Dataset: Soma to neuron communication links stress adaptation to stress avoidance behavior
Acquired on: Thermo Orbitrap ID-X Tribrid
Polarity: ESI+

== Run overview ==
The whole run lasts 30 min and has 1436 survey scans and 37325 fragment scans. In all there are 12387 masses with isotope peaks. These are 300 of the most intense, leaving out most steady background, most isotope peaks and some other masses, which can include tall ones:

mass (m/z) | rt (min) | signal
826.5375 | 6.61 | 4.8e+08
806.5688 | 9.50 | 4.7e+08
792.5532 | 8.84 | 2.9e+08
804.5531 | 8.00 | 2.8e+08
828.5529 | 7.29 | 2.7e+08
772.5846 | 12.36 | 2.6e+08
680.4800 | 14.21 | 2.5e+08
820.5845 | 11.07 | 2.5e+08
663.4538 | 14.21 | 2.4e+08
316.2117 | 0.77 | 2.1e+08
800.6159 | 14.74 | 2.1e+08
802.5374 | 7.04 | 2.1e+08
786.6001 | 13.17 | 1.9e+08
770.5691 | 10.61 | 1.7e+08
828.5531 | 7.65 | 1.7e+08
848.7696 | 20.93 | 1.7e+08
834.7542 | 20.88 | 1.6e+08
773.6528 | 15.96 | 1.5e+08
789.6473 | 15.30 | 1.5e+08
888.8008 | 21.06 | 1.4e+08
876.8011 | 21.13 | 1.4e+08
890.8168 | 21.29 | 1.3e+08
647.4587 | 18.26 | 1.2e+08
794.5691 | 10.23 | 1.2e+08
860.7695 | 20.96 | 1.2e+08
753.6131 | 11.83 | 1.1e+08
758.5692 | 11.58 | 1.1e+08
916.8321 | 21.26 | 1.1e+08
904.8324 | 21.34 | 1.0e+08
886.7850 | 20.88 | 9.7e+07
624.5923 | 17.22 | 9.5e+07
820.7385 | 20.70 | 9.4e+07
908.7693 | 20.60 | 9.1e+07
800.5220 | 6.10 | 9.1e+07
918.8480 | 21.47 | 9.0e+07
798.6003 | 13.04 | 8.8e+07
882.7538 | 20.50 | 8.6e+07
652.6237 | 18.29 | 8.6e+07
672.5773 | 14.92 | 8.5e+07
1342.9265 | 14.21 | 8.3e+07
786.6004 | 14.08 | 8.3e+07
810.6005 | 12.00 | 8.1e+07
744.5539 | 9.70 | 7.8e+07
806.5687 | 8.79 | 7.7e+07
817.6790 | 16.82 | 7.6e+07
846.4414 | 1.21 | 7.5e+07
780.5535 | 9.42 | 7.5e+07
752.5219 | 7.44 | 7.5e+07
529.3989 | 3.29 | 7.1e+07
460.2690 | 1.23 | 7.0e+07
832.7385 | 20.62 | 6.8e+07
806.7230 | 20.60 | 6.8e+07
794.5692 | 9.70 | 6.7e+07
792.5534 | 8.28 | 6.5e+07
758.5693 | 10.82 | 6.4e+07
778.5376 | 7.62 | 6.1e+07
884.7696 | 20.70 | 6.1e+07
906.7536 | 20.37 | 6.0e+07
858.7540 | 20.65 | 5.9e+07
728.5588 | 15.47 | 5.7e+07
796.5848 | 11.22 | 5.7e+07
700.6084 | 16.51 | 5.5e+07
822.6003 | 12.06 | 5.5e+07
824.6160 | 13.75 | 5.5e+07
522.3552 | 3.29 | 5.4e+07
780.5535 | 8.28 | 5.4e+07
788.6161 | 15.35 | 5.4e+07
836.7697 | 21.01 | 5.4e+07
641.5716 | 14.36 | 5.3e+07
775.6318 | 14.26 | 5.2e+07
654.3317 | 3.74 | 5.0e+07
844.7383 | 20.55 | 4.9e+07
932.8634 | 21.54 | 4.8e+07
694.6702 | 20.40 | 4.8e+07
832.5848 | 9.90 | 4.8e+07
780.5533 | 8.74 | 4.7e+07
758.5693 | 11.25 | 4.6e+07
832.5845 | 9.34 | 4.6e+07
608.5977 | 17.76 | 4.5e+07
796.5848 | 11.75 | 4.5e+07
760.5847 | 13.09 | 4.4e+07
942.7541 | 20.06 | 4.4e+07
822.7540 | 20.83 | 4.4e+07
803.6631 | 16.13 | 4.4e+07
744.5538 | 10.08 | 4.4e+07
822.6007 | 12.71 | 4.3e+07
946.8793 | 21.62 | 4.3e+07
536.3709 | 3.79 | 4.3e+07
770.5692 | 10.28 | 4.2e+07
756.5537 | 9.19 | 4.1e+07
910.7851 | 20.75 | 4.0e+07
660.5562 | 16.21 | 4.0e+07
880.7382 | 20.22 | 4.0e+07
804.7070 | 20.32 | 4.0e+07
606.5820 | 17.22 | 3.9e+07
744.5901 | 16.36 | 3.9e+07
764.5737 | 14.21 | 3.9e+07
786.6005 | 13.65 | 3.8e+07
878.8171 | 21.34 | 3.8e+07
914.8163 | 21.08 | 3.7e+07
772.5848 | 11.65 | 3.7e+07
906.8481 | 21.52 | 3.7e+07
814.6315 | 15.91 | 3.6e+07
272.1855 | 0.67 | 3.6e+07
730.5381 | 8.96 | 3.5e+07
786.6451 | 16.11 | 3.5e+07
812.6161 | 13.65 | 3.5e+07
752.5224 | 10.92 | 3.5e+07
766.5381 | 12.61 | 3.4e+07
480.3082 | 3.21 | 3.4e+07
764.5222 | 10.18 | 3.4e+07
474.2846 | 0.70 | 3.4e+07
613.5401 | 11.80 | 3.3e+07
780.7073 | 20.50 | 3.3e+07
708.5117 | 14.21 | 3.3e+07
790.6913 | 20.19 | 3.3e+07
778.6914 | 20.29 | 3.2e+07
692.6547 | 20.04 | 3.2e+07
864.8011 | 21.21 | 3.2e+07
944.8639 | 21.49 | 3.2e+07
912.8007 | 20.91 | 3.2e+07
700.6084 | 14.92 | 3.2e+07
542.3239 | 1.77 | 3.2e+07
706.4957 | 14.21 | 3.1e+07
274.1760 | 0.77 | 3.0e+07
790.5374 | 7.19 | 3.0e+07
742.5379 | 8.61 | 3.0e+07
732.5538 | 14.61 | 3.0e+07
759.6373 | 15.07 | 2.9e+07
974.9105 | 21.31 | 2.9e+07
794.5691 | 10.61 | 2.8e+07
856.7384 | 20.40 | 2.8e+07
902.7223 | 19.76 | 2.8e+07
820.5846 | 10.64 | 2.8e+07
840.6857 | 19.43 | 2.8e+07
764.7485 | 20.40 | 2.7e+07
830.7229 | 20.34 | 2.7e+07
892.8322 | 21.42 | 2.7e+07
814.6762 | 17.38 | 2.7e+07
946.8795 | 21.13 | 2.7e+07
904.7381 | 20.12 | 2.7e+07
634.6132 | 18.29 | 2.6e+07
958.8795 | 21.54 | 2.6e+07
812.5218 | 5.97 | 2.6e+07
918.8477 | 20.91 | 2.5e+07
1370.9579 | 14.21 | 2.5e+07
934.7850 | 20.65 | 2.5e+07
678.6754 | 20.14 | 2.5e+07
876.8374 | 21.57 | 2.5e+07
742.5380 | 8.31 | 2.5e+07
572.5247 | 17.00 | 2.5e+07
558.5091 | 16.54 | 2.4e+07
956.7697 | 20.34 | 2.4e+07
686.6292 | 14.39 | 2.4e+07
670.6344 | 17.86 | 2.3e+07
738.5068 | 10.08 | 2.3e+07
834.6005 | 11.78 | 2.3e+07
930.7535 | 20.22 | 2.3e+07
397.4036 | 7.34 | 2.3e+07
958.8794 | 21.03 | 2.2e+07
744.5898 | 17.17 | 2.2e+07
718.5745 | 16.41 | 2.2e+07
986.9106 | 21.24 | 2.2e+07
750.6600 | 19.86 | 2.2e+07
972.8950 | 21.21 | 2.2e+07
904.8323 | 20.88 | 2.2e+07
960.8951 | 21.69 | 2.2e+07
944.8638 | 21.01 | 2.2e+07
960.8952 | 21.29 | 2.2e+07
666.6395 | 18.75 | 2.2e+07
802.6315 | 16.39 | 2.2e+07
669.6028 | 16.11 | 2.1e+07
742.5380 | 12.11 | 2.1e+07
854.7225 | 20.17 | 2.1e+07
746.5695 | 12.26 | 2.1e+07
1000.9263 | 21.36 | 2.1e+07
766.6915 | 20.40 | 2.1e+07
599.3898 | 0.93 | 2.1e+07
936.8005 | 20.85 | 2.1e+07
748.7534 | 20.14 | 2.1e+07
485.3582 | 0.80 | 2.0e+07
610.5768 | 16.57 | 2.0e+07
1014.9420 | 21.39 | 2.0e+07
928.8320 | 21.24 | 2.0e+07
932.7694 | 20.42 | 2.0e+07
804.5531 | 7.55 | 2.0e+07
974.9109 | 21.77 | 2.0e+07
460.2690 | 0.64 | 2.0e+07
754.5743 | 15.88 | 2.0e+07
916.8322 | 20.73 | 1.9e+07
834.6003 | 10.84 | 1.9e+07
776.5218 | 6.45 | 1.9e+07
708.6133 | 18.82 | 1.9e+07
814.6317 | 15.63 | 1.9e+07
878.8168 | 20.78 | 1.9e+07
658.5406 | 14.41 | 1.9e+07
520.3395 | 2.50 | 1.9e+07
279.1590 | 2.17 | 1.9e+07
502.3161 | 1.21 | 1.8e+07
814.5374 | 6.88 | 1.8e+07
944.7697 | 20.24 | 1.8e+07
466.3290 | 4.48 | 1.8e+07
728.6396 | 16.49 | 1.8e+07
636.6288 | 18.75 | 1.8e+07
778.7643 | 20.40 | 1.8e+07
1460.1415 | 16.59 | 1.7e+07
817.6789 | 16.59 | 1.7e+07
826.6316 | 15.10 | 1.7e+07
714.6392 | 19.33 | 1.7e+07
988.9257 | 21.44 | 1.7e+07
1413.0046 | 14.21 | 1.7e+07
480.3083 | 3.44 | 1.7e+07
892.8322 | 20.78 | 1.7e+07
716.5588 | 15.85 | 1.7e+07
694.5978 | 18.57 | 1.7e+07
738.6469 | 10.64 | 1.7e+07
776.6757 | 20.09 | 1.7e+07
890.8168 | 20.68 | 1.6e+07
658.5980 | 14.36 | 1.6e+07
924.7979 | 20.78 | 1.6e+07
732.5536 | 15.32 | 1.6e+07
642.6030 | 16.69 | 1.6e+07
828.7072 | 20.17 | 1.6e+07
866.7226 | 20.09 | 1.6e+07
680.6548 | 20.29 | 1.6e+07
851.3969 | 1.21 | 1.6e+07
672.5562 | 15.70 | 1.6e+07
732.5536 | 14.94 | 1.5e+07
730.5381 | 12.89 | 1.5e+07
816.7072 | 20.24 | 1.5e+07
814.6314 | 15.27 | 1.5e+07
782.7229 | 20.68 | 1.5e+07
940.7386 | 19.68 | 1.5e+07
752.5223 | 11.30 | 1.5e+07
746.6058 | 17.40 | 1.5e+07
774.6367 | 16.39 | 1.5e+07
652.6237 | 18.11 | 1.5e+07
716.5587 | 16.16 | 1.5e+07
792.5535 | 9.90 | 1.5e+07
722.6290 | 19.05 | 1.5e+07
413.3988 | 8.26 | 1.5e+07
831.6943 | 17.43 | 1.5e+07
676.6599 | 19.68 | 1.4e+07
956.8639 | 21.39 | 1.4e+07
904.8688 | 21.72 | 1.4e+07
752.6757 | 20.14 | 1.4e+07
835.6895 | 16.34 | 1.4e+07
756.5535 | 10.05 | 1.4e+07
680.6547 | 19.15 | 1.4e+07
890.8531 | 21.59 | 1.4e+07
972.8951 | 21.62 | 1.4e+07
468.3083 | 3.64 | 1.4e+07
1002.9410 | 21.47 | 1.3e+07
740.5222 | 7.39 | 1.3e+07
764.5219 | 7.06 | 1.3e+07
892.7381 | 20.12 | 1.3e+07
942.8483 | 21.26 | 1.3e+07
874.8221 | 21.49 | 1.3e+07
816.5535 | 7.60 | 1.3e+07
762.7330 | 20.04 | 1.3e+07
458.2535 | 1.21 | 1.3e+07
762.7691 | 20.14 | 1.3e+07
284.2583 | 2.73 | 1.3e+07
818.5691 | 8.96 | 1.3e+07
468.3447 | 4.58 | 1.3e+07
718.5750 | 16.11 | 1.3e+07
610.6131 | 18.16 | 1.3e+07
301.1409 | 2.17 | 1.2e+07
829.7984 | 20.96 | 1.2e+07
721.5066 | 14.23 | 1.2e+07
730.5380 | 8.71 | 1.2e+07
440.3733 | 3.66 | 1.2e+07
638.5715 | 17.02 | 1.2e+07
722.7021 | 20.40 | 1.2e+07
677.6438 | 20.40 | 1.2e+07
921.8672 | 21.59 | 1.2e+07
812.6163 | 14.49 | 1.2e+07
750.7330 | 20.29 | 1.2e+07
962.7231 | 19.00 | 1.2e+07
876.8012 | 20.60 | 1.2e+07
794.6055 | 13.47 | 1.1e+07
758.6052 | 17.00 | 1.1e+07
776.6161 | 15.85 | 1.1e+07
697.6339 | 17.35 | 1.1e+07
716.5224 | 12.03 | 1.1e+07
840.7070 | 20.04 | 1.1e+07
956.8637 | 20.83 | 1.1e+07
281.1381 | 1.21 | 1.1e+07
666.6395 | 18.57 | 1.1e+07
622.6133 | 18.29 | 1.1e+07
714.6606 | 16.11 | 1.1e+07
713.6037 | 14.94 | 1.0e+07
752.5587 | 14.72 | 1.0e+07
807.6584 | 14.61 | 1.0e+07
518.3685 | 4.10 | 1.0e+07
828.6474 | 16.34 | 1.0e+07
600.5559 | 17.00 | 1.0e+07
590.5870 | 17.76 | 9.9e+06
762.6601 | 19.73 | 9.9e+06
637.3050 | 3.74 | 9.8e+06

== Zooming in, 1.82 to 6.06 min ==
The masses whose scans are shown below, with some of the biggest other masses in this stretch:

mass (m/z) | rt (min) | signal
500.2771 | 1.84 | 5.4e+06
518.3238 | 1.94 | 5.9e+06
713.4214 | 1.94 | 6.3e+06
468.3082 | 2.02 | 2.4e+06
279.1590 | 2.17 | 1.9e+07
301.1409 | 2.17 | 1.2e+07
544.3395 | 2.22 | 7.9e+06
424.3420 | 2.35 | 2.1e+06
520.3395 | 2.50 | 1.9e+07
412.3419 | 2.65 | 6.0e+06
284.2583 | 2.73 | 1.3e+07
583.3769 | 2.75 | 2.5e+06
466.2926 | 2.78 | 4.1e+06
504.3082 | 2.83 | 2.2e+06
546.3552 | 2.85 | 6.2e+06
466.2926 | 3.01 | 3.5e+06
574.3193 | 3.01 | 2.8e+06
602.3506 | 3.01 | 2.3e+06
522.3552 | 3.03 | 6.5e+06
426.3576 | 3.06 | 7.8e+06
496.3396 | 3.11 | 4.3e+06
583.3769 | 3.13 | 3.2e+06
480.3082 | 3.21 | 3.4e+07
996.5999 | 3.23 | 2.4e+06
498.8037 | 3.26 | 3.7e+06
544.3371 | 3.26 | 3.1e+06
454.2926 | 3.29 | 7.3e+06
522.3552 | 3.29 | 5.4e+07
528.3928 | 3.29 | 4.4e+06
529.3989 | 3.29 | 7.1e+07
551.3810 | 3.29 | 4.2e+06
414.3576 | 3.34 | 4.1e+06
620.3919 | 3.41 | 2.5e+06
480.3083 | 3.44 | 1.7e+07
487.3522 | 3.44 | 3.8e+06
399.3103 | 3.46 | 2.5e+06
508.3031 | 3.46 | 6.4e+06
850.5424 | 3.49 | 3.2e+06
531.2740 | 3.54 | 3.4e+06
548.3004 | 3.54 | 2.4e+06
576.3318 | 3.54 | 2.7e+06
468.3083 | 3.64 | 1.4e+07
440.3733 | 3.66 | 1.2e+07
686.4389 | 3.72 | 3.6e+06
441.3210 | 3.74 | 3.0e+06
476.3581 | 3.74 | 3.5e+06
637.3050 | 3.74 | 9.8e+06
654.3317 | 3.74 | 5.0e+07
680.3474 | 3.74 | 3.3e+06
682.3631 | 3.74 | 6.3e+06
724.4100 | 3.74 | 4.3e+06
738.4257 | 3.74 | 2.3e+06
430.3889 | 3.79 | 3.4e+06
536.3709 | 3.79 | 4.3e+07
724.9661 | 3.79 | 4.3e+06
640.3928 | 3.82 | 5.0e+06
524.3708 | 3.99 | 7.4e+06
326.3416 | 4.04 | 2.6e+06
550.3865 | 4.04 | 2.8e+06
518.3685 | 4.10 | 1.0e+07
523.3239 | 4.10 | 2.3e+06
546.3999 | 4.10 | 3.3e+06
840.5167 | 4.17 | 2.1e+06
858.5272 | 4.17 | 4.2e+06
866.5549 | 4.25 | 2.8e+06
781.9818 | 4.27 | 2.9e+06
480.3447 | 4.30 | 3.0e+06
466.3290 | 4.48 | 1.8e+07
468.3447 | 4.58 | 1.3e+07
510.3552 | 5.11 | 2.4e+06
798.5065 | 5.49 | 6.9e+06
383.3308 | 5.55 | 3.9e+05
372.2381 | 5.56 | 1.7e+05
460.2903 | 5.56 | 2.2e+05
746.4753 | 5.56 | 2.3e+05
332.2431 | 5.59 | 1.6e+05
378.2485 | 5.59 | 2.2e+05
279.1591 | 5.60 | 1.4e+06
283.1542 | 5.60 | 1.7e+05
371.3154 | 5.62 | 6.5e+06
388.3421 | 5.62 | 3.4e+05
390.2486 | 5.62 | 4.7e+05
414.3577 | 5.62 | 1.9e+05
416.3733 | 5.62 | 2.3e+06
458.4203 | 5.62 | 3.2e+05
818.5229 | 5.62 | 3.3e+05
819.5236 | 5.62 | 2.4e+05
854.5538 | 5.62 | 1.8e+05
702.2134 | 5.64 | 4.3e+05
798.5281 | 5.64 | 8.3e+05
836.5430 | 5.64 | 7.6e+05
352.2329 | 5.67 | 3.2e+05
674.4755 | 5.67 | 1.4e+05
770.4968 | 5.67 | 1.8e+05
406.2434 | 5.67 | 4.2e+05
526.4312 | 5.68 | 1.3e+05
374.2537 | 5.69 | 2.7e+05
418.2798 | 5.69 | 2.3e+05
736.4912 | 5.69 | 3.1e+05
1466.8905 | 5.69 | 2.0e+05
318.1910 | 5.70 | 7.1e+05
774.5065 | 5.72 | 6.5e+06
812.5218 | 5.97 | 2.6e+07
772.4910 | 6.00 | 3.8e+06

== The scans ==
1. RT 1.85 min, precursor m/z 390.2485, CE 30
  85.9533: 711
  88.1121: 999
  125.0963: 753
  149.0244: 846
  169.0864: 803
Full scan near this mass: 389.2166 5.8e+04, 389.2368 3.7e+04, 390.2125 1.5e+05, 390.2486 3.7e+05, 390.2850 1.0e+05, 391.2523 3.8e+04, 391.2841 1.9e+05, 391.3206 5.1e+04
Tentative composition C19H36NO7+. A better scan would help confirm this. Estimated probability 0.74.
Fragment ions:
  169.0864 C9H13O3+
  125.0963 C8H13O+
  88.1121 C5H14N+

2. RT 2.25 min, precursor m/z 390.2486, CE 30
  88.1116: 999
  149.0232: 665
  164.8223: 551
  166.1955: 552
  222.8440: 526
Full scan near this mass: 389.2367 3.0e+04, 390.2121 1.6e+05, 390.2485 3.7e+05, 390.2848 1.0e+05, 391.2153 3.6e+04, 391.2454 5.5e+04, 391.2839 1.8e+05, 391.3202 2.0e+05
Tentative composition C19H36NO7+. A better scan would help confirm this. Estimated probability 0.77.
Fragment ions:
  149.0232 C8H5O3+
  88.1116 C5H14N+

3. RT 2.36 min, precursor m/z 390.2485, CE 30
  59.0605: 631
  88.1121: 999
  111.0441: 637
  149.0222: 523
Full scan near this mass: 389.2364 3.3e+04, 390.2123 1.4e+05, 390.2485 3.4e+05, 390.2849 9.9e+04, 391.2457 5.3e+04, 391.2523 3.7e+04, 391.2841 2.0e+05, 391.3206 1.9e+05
Tentative composition C19H36NO7+. A better scan would help confirm this. Estimated probability 0.83.
Fragment ions:
  149.0222 C8H5O3+
  111.0441 C6H7O2+
  88.1121 C5H14N+

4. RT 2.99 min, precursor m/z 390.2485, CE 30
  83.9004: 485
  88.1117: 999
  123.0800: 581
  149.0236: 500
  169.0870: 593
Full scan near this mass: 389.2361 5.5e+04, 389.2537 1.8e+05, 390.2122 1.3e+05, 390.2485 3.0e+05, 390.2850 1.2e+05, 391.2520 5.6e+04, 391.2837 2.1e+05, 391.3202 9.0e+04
Tentative composition C19H36NO7+. A better scan would help confirm this. Estimated probability 0.82. The spectrum may be mixed.
Fragment ions:
  149.0236 C8H5O3+
  123.0800 C8H11O+
  88.1117 C5H14N+

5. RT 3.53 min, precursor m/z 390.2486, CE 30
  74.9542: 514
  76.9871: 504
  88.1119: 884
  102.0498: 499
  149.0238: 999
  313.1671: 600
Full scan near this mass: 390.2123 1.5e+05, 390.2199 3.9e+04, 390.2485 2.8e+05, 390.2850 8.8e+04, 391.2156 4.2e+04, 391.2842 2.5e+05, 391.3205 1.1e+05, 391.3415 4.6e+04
Tentative composition C19H36NO7+. A better scan would help confirm this. Estimated probability 0.90. The spectrum may be mixed.
Fragment ions:
  149.0238 C8H5O3+
  88.1119 C5H14N+

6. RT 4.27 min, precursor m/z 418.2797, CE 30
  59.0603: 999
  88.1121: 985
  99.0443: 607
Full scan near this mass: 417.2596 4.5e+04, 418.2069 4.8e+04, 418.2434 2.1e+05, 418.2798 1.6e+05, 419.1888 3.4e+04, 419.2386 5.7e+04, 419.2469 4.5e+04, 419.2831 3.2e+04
Composition C21H40NO7+; not identified further. A better scan would help confirm this. Estimated probability 0.90. The spectrum may be mixed.
Fragment ions:
  99.0443 C5H7O2+
  88.1121 C5H14N+

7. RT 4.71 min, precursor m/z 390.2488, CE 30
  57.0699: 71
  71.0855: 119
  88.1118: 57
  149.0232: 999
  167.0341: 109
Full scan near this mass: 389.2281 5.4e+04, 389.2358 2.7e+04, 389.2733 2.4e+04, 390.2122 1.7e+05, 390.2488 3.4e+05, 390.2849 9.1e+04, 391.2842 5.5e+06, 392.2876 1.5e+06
By mass alone: 88.1118 C5H14N+, 71.0855 C5H11+, 57.0699 C4H9+.

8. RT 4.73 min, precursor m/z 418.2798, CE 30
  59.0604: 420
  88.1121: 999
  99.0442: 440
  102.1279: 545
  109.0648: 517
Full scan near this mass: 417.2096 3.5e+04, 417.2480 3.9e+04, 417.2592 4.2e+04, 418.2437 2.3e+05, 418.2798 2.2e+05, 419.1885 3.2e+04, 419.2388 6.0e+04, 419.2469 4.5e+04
Tentative composition C21H40NO7+. A better scan would help confirm this. Estimated probability 0.88. The spectrum may be mixed.
Fragment ions:
  109.0648 C7H9O+
  102.1279 C6H16N+
  99.0442 C5H7O2+
  88.1121 C5H14N+

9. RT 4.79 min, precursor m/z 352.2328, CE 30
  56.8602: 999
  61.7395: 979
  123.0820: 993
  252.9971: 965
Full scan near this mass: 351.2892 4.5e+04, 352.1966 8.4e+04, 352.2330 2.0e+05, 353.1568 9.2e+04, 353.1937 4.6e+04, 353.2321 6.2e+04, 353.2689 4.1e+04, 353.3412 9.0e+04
Tentative composition C16H34NO7+. This ion alone may not settle the call. Much of the strong signal is not assigned to this ion.

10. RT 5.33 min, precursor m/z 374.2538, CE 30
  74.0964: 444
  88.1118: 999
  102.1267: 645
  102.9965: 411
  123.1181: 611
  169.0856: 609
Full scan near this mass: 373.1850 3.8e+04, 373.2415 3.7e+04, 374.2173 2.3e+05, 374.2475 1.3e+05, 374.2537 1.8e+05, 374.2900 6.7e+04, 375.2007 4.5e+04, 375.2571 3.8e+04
Tentative composition C19H36NO6+. Estimated probability 0.66. The spectrum may be mixed.
Fragment ions:
  169.0856 C9H13O3+
  102.1267 C6H16N+
  88.1118 C5H14N+
  74.0964 C4H12N+

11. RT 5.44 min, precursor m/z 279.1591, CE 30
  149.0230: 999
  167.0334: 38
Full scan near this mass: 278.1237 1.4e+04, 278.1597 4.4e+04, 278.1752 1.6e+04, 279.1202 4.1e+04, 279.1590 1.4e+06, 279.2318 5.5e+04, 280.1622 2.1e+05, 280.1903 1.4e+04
Composition C16H23O4+; not identified further. Estimated probability 1.00. Class: Benzene and substituted derivatives.
Fragment ions:
  149.0230 C8H5O3+

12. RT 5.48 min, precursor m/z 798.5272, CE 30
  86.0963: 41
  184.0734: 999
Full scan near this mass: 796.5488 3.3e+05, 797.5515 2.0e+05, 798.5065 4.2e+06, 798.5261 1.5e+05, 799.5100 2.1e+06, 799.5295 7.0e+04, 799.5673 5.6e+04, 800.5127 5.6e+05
Composition C41H78NNaO10P+; not identified further. Estimated probability 0.93. Class: Glycerophospholipids. This ion alone may not settle the call.
Fragment ions:
  86.0963 C5H12N+

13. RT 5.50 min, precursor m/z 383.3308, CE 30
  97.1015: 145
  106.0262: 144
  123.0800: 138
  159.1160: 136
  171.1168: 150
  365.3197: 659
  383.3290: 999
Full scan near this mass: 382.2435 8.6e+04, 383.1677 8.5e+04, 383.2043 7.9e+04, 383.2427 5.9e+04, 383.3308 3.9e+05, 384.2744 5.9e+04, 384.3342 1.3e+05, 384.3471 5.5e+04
Composition C27H43O+; not identified further. Estimated probability 0.97.
Fragment ions:
  383.3290 C27H43O+ precursor
  365.3197 C27H41+
  171.1168 C13H15+
  159.1160 C12H15+
  123.0800 C8H11O+
  97.1015 C7H13+
Structure candidates, most likely first:
  cholesta-5,7-dien-3beta,25-diol, CC(CCCC(C)(C)O)C1CCC2C3=CC=C4CC(O)CCC4(C)C3CCC21C as [M+H-H2O]+ (31%)
  25-Hydroxytachysterol 3, CC1=C(C=CC2=CCCC3(C)C2CCC3C(C)CCCC(C)(C)O)CC(O)CC1 as [M+H-H2O]+ (11%)
  CC(C)CCCC(C)C1CCC2C3=CC=C4CC(O)CCC4(C)C3=CCC21C as [M+H]+ (10%)
  CC(CC1CCCC1)C1CCC2C3=CC=C4CC(O)CCC4(C)C3CCC21C as [M+H]+ (8%)
  not listed (40%)

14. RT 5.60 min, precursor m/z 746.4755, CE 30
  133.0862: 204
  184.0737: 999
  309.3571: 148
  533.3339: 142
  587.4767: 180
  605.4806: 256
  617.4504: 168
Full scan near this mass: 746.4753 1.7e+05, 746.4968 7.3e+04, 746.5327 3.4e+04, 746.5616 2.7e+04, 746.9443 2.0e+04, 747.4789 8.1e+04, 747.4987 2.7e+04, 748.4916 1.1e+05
phosphatidylcholine; PC 34:8; C42H68NO8P; [M+H]+.
Fragment ions:
  605.4806 C40H63NO3+•
  184.0737 C5H15NO4P+

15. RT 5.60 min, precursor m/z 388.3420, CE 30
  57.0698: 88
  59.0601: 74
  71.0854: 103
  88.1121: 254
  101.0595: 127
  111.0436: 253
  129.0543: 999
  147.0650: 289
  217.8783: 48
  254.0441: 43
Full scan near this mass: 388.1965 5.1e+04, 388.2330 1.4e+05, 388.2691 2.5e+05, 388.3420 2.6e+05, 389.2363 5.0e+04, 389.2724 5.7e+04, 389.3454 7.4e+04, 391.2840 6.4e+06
Composition C22H46NO4+; not identified further. Estimated probability 1.00.
Fragment ions:
  147.0650 C6H11O4+
  129.0543 C6H9O3+
  111.0436 C6H7O2+
  101.0595 C5H9O2+
  71.0854 C5H11+
  57.0698 C4H9+

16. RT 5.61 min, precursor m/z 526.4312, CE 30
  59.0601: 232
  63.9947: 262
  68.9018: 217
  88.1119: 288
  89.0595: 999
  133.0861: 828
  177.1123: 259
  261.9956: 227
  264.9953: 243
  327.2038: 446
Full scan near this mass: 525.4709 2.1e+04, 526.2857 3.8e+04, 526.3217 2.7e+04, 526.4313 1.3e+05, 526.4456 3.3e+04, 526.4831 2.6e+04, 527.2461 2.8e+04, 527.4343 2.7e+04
Composition C27H60NO8+; not identified further. Estimated probability 0.94.
Fragment ions:
  63.9947 C4O+•

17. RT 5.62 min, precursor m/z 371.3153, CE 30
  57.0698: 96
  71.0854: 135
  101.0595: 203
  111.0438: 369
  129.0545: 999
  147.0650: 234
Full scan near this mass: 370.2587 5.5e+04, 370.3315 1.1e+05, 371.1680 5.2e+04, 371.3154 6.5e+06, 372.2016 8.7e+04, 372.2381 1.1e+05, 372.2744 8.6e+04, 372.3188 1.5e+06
Putatively Di(2-ethylhexyl) adipate (C22H42O4, [M+H]+): O(CC(CC)CCCC)C(=O)CCCCC(=O)OCC(CC)CCCC. Belongs to Lipids and lipid-like molecules / Fatty Acyls.
Fragment ions:
  147.0650 C6H11O4+
  129.0545 C6H9O3+
  111.0438 C6H7O2+
  101.0595 C5H9O2+
  71.0854 C5H11+
  57.0698 C4H9+ from *CCCC

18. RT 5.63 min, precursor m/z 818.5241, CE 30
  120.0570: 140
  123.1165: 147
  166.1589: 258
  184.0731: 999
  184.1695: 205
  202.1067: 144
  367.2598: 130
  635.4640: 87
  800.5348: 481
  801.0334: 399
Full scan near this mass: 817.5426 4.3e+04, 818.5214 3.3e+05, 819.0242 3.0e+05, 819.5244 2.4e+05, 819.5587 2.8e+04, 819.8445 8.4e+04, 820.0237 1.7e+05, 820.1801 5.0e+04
By mass alone: 166.1589 C11H20N+, 123.1165 C9H15+.

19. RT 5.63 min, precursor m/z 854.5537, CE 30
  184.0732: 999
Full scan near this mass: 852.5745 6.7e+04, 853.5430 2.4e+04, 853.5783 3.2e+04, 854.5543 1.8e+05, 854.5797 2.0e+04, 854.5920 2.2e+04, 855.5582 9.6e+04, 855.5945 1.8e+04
Tentative composition C46H81NO11P+. Estimated probability 0.72.
Fragment ions:
  184.0732 C5H15NO4P+

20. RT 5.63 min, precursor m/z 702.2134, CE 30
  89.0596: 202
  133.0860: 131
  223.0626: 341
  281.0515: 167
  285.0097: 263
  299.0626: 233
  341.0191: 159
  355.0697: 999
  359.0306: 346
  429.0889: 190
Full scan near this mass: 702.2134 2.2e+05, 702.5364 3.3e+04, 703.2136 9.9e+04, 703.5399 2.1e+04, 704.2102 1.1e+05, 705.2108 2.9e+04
By mass alone: 133.0860 C6H13O3+, 89.0596 C4H9O2+.

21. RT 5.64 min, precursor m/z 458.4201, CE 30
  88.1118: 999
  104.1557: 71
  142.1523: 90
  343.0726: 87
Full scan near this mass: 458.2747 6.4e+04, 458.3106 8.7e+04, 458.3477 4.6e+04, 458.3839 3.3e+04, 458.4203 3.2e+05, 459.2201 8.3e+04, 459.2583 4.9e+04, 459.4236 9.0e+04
Tentative composition C27H56NO4+. Estimated probability 0.72. The spectrum may be mixed.
Fragment ions:
  88.1118 C5H14N+

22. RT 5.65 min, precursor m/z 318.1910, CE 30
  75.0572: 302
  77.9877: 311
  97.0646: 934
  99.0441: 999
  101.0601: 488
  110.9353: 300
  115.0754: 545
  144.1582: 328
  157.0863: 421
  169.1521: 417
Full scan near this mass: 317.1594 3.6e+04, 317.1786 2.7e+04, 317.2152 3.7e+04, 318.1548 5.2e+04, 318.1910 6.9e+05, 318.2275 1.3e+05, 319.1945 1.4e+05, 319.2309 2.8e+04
Tentative composition C15H28NO6+. Estimated probability 0.87.
Fragment ions:
  157.0863 C8H13O3+
  115.0754 C6H11O2+
  101.0601 C5H9O2+
  99.0441 C5H7O2+
  97.0646 C6H9O+

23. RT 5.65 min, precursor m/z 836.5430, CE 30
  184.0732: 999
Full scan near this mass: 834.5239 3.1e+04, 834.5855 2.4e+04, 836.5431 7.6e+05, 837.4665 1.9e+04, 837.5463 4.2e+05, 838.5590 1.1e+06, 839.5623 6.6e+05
[M+H]+ of C46H78NO10P; a weak lead is CCCc1oc(CCCCCCCCC(=O)OCC(COP(=O)([O-])OCC[N+](C)(C)C)OC(=O)CCCC=CCC=CCC=CCC=CCCCCCO)c(C)c1C or something close to it. Estimated probability 0.52. Class: Glycerophospholipids.
Fragment ions:
  184.0732 C5H15NO4P+

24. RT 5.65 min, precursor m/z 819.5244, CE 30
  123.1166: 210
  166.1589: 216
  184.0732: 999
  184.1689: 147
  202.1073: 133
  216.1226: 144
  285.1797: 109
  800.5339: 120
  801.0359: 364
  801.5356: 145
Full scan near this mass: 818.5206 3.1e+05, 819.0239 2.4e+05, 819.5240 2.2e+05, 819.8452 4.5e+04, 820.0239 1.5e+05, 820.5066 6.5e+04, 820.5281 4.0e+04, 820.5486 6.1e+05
By mass alone: 166.1589 C11H20N+, 123.1166 C9H15+. The spectrum may be mixed.

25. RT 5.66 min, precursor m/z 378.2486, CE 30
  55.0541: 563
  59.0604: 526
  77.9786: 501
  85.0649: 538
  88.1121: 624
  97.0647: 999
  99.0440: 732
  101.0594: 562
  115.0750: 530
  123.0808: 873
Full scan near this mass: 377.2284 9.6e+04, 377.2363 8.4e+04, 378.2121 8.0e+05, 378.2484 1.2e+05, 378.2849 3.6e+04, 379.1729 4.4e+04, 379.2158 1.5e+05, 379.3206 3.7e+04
Tentative composition C18H36NO7+. Estimated probability 0.75. The spectrum may be mixed.
Fragment ions:
  123.0808 C8H11O+
  115.0750 C6H11O2+
  101.0594 C5H9O2+
  99.0440 C5H7O2+
  97.0647 C6H9O+
  88.1121 C5H14N+
  85.0649 C5H9O+
  55.0541 C4H7+

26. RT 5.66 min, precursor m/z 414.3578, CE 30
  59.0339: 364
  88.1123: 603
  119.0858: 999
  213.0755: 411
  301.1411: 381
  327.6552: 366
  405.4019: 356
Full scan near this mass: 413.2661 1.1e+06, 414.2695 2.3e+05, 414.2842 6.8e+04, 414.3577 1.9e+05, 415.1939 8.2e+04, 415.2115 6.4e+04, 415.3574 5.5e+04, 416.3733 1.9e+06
Tentative composition C24H48NO4+. The spectrum may be mixed.

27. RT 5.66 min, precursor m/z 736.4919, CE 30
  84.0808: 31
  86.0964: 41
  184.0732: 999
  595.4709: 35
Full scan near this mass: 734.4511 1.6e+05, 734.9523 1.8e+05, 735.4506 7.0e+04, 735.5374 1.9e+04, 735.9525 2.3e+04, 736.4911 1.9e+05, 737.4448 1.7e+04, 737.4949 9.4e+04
Tentative composition C41H71NO8P+. Estimated probability 0.82.
Fragment ions:
  184.0732 C5H15NO4P+
  86.0964 C5H12N+

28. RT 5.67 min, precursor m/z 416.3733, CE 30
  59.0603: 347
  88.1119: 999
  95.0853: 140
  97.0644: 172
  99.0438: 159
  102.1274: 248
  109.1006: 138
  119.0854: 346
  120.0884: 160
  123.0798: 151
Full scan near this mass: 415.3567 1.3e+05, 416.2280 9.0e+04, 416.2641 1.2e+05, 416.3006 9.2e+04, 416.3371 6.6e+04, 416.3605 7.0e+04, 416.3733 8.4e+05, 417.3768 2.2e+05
Composition C24H50NO4+; not identified further. Estimated probability 0.93.
Fragment ions:
  123.0798 C8H11O+
  119.0854 C9H11+
  109.1006 C8H13+
  99.0438 C5H7O2+
  97.0644 C6H9O+
  95.0853 C7H11+

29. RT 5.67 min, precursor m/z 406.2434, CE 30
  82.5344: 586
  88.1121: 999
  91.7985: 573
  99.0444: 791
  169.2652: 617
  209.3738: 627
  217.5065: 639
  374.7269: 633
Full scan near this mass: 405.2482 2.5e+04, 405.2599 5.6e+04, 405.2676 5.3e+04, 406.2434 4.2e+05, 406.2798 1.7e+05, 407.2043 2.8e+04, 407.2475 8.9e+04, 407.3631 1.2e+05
Tentative composition C19H36NO8+. A better scan would help confirm this. Much of the strong signal is not assigned to this ion.

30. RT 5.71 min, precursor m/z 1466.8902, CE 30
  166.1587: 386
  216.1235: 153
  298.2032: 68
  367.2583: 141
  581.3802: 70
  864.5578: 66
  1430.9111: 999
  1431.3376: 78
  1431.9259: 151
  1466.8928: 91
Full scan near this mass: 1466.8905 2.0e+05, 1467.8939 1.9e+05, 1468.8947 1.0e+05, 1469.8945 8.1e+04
Losses from the precursor: HCl to 1430.9111. By mass alone: 166.1587 C11H20N+.

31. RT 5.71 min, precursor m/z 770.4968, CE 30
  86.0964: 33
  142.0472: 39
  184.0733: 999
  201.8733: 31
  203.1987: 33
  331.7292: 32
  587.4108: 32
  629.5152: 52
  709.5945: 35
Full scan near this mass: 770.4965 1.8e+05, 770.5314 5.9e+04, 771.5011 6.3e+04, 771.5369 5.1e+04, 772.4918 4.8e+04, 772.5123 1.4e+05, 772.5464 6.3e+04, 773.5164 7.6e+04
Probably PS 35:4, C41H72NO10P, as [M+H]+. Estimated probability 0.75.
Fragment ions:
  184.0733 C5H15NO4P+

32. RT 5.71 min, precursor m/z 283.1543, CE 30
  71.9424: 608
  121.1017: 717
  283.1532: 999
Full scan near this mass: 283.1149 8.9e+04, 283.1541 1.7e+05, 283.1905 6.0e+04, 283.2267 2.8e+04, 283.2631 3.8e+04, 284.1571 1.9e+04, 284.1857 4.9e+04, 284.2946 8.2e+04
Composition C15H23O5+; not identified further. Possibly formed in the source. Estimated probability 0.96.
Fragment ions:
  283.1532 C15H23O5+ precursor
  121.1017 C9H13+

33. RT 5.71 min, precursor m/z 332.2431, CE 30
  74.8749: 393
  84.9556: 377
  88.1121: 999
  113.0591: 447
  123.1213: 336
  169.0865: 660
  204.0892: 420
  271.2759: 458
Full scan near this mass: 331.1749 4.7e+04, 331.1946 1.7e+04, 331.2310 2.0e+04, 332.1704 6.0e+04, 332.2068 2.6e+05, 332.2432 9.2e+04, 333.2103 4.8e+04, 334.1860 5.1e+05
Tentative composition C17H34NO5+. A better scan would help confirm this. Estimated probability 0.86. The spectrum may be mixed.
Fragment ions:
  169.0865 C9H13O3+
  113.0591 C6H9O2+
  88.1121 C5H14N+

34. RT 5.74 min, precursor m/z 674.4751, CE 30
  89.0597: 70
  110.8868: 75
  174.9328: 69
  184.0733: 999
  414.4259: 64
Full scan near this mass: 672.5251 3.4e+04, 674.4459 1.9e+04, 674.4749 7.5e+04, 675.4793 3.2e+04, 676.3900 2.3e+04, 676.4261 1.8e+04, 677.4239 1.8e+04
Fragments are those of a phosphatidylcholine. Mass fits PC 28:2, C36H68NO8P, as [M+H]+.
Fragment ions:
  184.0733 C5H15NO4P+

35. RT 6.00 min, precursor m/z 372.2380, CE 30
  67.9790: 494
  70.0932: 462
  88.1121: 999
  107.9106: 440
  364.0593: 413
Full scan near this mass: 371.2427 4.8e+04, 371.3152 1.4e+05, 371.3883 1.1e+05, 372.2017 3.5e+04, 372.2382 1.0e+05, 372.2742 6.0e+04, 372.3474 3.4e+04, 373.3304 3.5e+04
Tentative composition C19H34NO6+. A better scan would help confirm this. Much of the strong signal is not assigned to this ion. The spectrum may be mixed.

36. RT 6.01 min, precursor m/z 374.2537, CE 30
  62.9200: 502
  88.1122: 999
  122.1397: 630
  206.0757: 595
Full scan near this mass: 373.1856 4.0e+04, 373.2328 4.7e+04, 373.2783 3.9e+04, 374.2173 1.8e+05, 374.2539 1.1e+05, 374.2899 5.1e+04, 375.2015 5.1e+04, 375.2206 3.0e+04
Tentative composition C19H36NO6+. A better scan would help confirm this. Much of the strong signal is not assigned to this ion. The spectrum may be mixed.

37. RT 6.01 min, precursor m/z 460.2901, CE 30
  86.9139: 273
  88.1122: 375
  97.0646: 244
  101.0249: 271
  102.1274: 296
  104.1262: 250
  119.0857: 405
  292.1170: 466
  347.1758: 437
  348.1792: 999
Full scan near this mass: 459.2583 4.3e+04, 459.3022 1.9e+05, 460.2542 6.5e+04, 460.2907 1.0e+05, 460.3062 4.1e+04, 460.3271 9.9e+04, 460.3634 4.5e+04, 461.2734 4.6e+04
By mass alone: 119.0857 C9H11+, 102.1274 C6H16N+, 97.0646 C6H9O+, 88.1122 C5H14N+. The spectrum may be mixed.

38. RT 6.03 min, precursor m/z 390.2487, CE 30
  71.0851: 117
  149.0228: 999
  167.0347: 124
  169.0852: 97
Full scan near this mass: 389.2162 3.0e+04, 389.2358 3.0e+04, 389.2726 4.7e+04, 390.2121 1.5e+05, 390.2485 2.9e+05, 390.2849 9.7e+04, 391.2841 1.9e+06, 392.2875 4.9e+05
Tentative composition C19H36NO7+. This ion alone may not settle the call. Estimated probability 0.59.
Fragment ions:
  169.0852 C9H13O3+
  149.0228 C8H5O3+
  71.0851 C5H11+

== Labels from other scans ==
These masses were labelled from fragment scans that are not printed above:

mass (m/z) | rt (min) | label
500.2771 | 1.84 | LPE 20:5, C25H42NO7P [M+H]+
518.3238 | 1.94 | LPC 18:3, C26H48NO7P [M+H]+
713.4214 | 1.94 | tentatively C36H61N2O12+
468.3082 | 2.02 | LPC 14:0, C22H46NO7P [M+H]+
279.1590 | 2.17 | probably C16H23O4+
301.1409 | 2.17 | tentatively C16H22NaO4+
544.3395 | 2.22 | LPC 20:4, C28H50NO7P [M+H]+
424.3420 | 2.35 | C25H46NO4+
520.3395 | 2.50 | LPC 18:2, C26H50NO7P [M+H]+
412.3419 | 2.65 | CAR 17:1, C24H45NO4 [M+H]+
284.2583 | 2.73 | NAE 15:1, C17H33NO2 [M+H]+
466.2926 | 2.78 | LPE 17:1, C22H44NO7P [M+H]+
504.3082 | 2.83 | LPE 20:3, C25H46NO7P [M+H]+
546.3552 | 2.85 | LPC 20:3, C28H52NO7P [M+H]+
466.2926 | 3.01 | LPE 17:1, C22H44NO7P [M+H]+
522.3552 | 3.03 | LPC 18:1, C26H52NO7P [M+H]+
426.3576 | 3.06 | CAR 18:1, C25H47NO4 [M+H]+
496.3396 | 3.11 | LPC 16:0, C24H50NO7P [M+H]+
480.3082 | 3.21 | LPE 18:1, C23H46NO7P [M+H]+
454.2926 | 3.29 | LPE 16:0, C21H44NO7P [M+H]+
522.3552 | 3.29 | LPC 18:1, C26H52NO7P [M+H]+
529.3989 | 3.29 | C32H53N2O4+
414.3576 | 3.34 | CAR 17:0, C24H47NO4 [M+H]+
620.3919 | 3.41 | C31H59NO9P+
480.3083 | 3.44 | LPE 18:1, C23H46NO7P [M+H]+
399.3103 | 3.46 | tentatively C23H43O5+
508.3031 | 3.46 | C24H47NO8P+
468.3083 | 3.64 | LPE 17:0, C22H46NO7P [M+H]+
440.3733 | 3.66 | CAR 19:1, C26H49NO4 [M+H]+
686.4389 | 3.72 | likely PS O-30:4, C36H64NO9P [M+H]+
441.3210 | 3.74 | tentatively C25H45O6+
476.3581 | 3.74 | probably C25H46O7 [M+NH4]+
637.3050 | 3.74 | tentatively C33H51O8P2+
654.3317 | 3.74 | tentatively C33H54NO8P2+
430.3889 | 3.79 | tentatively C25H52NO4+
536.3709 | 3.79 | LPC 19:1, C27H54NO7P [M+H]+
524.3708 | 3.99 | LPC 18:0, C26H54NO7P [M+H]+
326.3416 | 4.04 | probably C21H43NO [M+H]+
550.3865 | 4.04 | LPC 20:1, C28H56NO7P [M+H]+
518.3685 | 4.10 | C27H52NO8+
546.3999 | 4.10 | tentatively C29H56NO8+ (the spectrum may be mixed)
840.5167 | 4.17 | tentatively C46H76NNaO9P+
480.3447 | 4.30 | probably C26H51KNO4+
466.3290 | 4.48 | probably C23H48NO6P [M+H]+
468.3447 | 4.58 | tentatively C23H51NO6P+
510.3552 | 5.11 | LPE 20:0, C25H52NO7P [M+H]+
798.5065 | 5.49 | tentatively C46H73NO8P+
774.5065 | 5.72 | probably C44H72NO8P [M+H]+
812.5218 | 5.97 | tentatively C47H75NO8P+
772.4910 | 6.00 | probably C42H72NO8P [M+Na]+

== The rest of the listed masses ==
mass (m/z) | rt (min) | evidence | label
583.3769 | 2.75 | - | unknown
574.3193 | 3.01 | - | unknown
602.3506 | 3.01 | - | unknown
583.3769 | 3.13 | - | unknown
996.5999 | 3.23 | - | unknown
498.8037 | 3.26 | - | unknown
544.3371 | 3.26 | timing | probably [M+Na]+ of the molecule that gives 522.3552 (LPC 18:1)
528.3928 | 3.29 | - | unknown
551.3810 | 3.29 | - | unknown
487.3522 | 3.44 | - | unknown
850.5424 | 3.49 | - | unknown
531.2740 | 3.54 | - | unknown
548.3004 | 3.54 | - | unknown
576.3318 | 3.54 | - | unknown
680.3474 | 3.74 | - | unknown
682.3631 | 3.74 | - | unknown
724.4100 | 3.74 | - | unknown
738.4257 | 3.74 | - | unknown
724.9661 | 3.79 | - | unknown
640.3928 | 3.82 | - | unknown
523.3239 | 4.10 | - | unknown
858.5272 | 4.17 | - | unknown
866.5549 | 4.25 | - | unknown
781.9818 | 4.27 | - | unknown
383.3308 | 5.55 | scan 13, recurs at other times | C27H43O+ (perhaps background, or a peak's tail)
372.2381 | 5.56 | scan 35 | tentatively C19H34NO6+ (the spectrum may be mixed)
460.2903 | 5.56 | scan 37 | unknown
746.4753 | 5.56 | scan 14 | PC 34:8, C42H68NO8P [M+H]+
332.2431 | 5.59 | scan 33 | tentatively C17H34NO5+ (the spectrum may be mixed)
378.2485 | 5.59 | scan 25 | tentatively C18H36NO7+ (the spectrum may be mixed)
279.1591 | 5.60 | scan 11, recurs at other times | C16H23O4+ (perhaps background, or a peak's tail)
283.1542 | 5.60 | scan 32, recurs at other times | probably C15H23O5+ (perhaps background, or a peak's tail)
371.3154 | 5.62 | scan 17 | putatively Di(2-ethylhexyl) adipate, C22H42O4 [M+H]+, usually a lab contaminant
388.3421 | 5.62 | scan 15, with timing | probably [M+NH4]+ of the molecule that gives 371.3154 (putatively Di(2-ethylhexyl) adipate), usually a lab contaminant
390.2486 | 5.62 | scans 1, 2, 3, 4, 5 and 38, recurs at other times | tentatively C19H36NO7+ (perhaps background, or a peak's tail)
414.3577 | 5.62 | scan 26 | tentatively C24H48NO4+ (the spectrum may be mixed)
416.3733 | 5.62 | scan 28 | C24H50NO4+
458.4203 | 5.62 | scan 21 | tentatively C27H56NO4+ (the spectrum may be mixed)
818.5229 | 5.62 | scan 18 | unknown
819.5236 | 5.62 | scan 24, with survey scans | probably an isotope peak of 818.5229
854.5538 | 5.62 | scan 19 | tentatively C46H81NO11P+
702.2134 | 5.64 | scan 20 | unknown
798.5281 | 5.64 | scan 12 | probably C41H78NNaO10P+
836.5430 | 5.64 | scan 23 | tentatively CCCc1oc(CCCCCCCCC(=O)OCC(COP(=O)([O-])OCC[N+](C)(C)C)OC(=O)CCCC=CCC=CCC=CCC=CCCCCCO)c(C)c1C or an isomer, C46H78NO10P [M+H]+
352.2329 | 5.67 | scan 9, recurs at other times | tentatively C16H34NO7+ (the spectrum may be mixed) (perhaps background, or a peak's tail)
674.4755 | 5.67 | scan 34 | PC 28:2, C36H68NO8P [M+H]+
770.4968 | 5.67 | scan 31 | likely PS 35:4, C41H72NO10P [M+H]+
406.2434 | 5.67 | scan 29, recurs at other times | tentatively C19H36NO8+ (the spectrum may be mixed) (perhaps background, or a peak's tail)
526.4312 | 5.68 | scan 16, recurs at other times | C27H60NO8+ (perhaps background, or a peak's tail)
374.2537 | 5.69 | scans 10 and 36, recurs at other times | tentatively C19H36NO6+ (the spectrum may be mixed) (perhaps background, or a peak's tail)
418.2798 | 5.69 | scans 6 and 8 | probably C21H40NO7+ (the spectrum may be mixed)
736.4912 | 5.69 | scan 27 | tentatively C41H71NO8P+
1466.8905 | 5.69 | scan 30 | unknown
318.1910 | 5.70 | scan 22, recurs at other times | tentatively C15H28NO6+ (perhaps background, or a peak's tail)

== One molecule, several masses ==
- At 3.29 min, 2 masses probably come from one molecule, LPC 18:1 (C26H52NO7P): 522.3552 [M+H]+ and 544.3371 [M+Na]+.
- At 5.62 min, 2 masses probably come from one molecule, putatively Di(2-ethylhexyl) adipate (C22H42O4), usually a lab contaminant: 371.3154 [M+H]+ and 388.3421 [M+NH4]+.